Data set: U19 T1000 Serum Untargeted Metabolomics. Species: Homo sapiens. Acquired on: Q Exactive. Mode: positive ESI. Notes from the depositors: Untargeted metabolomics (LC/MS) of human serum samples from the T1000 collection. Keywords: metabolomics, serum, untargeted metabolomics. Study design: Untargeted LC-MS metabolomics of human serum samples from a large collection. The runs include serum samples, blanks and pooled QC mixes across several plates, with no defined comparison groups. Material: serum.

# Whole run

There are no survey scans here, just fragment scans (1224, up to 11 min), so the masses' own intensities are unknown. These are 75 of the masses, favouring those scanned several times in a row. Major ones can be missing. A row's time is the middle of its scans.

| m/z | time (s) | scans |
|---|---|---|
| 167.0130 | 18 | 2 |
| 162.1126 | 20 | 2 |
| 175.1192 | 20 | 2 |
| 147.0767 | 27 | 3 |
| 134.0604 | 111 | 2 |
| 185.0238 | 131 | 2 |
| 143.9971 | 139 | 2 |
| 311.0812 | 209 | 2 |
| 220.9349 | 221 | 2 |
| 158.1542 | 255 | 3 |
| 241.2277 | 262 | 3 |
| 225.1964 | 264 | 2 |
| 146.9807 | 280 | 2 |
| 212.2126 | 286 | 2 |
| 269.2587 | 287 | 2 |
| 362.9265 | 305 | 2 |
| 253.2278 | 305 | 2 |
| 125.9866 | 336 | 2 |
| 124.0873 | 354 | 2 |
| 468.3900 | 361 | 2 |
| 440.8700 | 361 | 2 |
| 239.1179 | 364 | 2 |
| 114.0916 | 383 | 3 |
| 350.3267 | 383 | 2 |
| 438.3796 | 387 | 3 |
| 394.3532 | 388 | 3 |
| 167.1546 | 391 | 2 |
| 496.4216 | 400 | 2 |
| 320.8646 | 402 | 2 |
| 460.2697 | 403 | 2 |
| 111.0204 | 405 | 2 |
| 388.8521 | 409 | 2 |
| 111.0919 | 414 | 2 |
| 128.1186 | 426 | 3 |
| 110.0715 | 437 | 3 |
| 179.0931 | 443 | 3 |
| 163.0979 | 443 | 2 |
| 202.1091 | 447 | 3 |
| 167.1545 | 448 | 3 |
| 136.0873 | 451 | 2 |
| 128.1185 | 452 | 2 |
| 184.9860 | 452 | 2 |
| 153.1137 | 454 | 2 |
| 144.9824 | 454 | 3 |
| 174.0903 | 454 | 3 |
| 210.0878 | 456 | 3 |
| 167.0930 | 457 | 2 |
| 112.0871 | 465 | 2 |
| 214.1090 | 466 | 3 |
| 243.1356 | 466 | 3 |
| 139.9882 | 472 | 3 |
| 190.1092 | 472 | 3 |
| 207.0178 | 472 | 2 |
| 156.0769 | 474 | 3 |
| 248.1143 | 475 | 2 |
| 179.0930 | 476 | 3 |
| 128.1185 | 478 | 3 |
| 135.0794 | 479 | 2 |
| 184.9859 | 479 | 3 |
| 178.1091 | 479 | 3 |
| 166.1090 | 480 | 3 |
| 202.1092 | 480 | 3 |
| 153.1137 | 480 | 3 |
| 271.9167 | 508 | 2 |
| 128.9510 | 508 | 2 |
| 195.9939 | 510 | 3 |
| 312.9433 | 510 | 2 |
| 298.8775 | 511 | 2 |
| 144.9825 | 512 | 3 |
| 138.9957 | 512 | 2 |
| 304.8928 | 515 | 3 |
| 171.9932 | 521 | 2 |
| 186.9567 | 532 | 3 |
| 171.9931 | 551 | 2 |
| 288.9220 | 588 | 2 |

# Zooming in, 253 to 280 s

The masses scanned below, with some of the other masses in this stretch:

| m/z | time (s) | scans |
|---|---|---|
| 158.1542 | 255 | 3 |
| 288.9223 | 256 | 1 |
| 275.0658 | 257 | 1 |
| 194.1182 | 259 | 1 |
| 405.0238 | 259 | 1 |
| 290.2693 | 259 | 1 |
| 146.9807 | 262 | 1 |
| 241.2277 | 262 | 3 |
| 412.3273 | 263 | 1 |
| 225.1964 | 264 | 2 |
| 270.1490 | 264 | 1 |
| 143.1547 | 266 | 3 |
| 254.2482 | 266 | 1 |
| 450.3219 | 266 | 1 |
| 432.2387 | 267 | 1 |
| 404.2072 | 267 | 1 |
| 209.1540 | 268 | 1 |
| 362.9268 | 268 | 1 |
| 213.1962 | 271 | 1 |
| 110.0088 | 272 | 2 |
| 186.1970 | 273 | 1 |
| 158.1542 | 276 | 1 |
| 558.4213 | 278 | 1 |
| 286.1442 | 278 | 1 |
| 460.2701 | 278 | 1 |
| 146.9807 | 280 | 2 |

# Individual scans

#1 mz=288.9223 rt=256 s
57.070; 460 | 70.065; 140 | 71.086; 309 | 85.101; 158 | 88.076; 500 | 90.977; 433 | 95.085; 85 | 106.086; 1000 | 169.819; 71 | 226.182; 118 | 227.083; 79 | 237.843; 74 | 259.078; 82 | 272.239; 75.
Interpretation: Likely inorganic or metal-containing ion. A better scan would help confirm this. (p = 0.78)

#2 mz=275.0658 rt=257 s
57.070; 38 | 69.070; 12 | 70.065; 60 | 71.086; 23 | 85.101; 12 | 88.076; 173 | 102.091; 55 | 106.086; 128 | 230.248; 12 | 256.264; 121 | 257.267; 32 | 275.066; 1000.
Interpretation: By mass alone: 106.086 C4H12NO2+, 88.076 C4H10NO+, 71.086 C5H11+, 70.065 C4H8N+, 69.070 C5H9+, 57.070 C4H9+.

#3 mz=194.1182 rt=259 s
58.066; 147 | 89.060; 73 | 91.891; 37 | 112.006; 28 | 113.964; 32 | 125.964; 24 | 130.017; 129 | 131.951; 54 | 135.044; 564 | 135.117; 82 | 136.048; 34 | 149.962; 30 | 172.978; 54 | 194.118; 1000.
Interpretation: Ion formula probably C11H16NO2+. (p = 0.62).
Ranked candidates: (3-carboxyphenyl)methyl-trimethylazanium, C[N+](C)(C)Cc1cccc(C(=O)O)c1 as [M]+ (0.34); (4-carboxyphenyl)methyl-trimethylazanium, C[N+](C)(C)Cc1ccc(C(=O)O)cc1 as [M]+ (0.12); 1,3-Benzodioxolylbutanamine, CCC(N)Cc1ccc2c(c1)OCO2 as [M+H]+ (0.05); none of these (0.49)
Fragment ions: 194.118 = precursor; 135.117 = C10H15+ loss of CHNO2; 135.044 = C8H7O2+ loss of C3H9N; 58.066 = C3H8N+

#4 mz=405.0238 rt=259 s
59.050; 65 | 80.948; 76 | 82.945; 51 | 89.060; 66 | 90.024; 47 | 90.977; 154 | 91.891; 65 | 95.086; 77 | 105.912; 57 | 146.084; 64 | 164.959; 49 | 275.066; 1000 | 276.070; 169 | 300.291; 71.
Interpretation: By mass alone: 95.086 C7H11+, 89.060 C4H9O2+, 59.050 C3H7O+.

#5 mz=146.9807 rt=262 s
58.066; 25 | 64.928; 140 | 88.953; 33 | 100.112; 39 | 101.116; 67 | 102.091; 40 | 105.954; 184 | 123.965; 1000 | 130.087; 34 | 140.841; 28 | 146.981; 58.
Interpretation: Likely inorganic or metal-containing ion. (p = 0.80)

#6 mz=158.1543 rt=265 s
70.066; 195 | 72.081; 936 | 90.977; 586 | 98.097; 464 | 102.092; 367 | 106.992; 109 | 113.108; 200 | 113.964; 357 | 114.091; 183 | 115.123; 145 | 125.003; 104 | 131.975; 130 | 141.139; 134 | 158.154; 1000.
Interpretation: Ion C9H20NO+, likely [M+H]+ of C9H19NO; structure open. (p = 0.89).
Ranked candidates for C9H19NO [M+H]+: N-(2-methylpropyl)pentanamide, CCCCC(=O)NCC(C)C (0.06); 3-methyl-N-(2-methylpropyl)butanamide, CC(C)CNC(=O)CC(C)C (0.06); N,N-dibutylformamide, CCCCN(C=O)CCCC (0.04); none of these (0.84)
Fragment ions: 158.154 = precursor; 114.091 = C6H12NO+ loss of C3H8; 102.092 = C5H12NO+ loss of C4H8; 98.097 = C6H12N+ loss of C3H8O; 72.081 = C4H10N+ loss of C5H10O; 70.066 = C4H8N+ loss of C5H12O

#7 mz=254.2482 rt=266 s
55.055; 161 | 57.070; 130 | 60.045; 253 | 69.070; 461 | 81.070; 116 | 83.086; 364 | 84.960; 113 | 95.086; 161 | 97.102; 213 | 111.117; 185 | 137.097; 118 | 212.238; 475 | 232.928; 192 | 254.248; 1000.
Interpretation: Ion C16H32NO+, likely [M+H]+ of C16H31NO; structure open. (p = 0.87).
Ranked candidates for C16H31NO [M+H]+: N-[(E)-tetradec-2-enyl]acetamide, CCCCCCCCCCCC=CCNC(C)=O (0.22); none of these (0.78)
Fragment ions: 254.248 = precursor; 212.238 = C14H30N+ loss of C2H2O; 137.097 = C9H13O+; 111.117 = C8H15+; 97.102 = C7H13+; 95.086 = C7H11+; 83.086 = C6H11+; 81.070 = C6H9+; 69.070 = C5H9+; 60.045 = C2H6NO+; 57.070 = C4H9+; 55.055 = C4H7+

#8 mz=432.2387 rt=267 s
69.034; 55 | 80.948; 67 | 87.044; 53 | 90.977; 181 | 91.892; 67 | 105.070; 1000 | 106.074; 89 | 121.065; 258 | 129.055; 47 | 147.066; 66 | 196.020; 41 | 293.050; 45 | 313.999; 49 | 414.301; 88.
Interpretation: Ion formula probably C24H34NO6+. A better scan would help confirm this. (p = 0.73).
Fragment ions: 147.066 = C6H11O4+; 129.055 = C6H9O3+; 121.065 = C8H9O+; 105.070 = C8H9+; 87.044 = C4H7O2+; 69.034 = C4H5O+

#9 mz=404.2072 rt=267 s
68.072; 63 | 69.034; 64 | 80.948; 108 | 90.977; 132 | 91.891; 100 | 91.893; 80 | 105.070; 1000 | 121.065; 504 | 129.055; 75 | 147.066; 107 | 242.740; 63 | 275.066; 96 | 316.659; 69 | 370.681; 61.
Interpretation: [M+NH4]+ of C22H26O6; best candidate, uncertain: Cc1ccc(C2OC3COC(c4ccc(C)cc4)OC3C(C(O)CO)O2)cc1. (p = 0.60).
Ranked candidates for C22H26O6 [M+NH4]+: Cc1ccc(C2OC3COC(c4ccc(C)cc4)OC3C(C(O)CO)O2)cc1 (0.60); none of these (0.40)
Fragment ions: 147.066 = C6H11O4+; 129.055 = C6H9O3+; 121.065 = C8H9O+; 105.070 = C8H9+; 69.034 = C4H5O+

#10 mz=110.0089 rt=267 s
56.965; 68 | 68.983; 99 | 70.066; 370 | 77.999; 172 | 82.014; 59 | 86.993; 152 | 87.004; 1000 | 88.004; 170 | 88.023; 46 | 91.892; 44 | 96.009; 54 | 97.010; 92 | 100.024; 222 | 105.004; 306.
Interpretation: Likely magnesium adduct ion: MgC3H4NO2+. (p = 0.94)

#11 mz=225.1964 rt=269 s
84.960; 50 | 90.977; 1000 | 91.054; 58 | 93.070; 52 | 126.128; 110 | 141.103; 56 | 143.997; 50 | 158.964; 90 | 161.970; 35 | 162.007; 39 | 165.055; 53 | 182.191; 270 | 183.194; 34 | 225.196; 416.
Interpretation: Ion formula C13H25N2O+; adduct and structure open. A better scan would help confirm this. Some main peaks are unassigned, so the spectrum may be mixed.

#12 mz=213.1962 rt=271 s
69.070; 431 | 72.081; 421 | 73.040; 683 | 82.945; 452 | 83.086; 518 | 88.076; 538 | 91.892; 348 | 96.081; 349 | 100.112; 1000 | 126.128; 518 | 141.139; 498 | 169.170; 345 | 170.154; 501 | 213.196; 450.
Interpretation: Ion C12H25N2O+, likely [M+H]+ of C12H24N2O; structure open. (p = 0.89).
Fragment ions: 213.196 = precursor; 170.154 = C10H20NO+ loss of C2H5N; 169.170 = C10H21N2+ loss of C2H4O; 141.139 = C8H17N2+ loss of C4H8O; 126.128 = C8H16N+ loss of C4H9NO; 100.112 = C6H14N+; 96.081 = C6H10N+; 88.076 = C4H10NO+; 83.086 = C6H11+; 73.040 = C2H5N2O+; 72.081 = C4H10N+; 69.070 = C5H9+

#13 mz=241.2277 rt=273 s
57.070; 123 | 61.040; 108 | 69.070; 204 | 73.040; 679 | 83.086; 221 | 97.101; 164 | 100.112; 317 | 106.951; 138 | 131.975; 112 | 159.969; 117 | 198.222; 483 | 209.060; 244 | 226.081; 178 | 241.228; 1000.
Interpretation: Ion C14H29N2O+, likely [M+H]+ of C14H28N2O; structure open. (p = 0.86).
Ranked candidates for C14H28N2O [M+H]+: 5,5-dipentyl-1,3-diazinan-2-one, CCCCCC1(CCCCC)CNC(=O)NC1 (0.08); 4-undecylimidazolidin-2-one, CCCCCCCCCCCC1CNC(=O)N1 (0.08); none of these (0.84)
Fragment ions: 241.228 = precursor; 198.222 = C13H28N+ loss of HNCO; 100.112 = C6H14N+; 97.101 = C7H13+; 83.086 = C6H11+; 73.040 = C2H5N2O+; 69.070 = C5H9+; 57.070 = C4H9+

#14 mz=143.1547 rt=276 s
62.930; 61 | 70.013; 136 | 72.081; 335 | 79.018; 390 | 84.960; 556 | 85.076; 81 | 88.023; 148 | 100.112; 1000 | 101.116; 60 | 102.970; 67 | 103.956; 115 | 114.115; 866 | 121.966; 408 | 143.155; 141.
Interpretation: Ion C8H19N2+, likely [M+H]+ of C8H18N2; structure open. (p = 0.74).
Fragment ions: 143.155 = precursor; 100.112 = C6H14N+ loss of C2H5N; 85.076 = C4H9N2+ loss of C4H10; 72.081 = C4H10N+ loss of C4H9N

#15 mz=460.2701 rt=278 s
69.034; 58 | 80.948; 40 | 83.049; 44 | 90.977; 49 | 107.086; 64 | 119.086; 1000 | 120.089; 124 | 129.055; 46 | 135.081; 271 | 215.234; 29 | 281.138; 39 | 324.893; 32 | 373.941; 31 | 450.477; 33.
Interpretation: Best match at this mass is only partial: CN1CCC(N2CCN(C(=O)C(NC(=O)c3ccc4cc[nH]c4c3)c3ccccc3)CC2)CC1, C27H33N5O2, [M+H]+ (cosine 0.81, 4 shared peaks). Ranked ion formulas (unconfirmed): C26H38NO6+, score 0.66. If C26H38NO6+: fragments: 135.081 C9H11O+, 129.055 C6H9O3+, 119.086 C9H11+, 107.086 C8H11+, 83.049 C5H7O+, 69.034 C4H5O+.

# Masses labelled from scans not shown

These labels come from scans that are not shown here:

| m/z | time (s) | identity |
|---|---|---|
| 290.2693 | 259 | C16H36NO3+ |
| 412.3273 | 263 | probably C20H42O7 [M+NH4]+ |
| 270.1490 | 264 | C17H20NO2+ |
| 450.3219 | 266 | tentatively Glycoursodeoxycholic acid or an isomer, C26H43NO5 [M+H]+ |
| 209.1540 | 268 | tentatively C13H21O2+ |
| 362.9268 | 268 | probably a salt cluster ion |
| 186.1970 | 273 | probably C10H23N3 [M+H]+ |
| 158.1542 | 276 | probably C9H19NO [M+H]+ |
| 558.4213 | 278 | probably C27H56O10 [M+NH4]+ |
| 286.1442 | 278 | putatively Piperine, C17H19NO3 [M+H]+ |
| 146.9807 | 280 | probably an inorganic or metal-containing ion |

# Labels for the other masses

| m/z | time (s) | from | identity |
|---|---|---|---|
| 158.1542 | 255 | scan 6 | probably C9H19NO [M+H]+ |
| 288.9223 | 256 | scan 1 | probably an inorganic or metal-containing ion |
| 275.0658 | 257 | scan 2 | unknown |
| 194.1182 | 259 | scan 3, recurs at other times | tentatively C11H16NO2+ (perhaps background, or a peak's tail) |
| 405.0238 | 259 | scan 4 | unknown |
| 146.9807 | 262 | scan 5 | probably an inorganic or metal-containing ion |
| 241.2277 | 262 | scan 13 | probably C14H28N2O [M+H]+ |
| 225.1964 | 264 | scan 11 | probably C13H25N2O+ (the spectrum may be mixed) |
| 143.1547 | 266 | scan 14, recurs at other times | probably C8H18N2 [M+H]+ (perhaps background, or a peak's tail) |
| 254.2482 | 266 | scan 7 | probably C16H31NO [M+H]+ |
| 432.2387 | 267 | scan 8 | tentatively C24H34NO6+ |
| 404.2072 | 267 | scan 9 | tentatively Cc1ccc(C2OC3COC(c4ccc(C)cc4)OC3C(C(O)CO)O2)cc1, C22H26O6 [M+NH4]+ |
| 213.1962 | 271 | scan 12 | probably C12H24N2O [M+H]+ |
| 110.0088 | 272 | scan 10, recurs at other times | probably a magnesium adduct ion (perhaps background, or a peak's tail) |
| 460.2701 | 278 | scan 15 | unknown |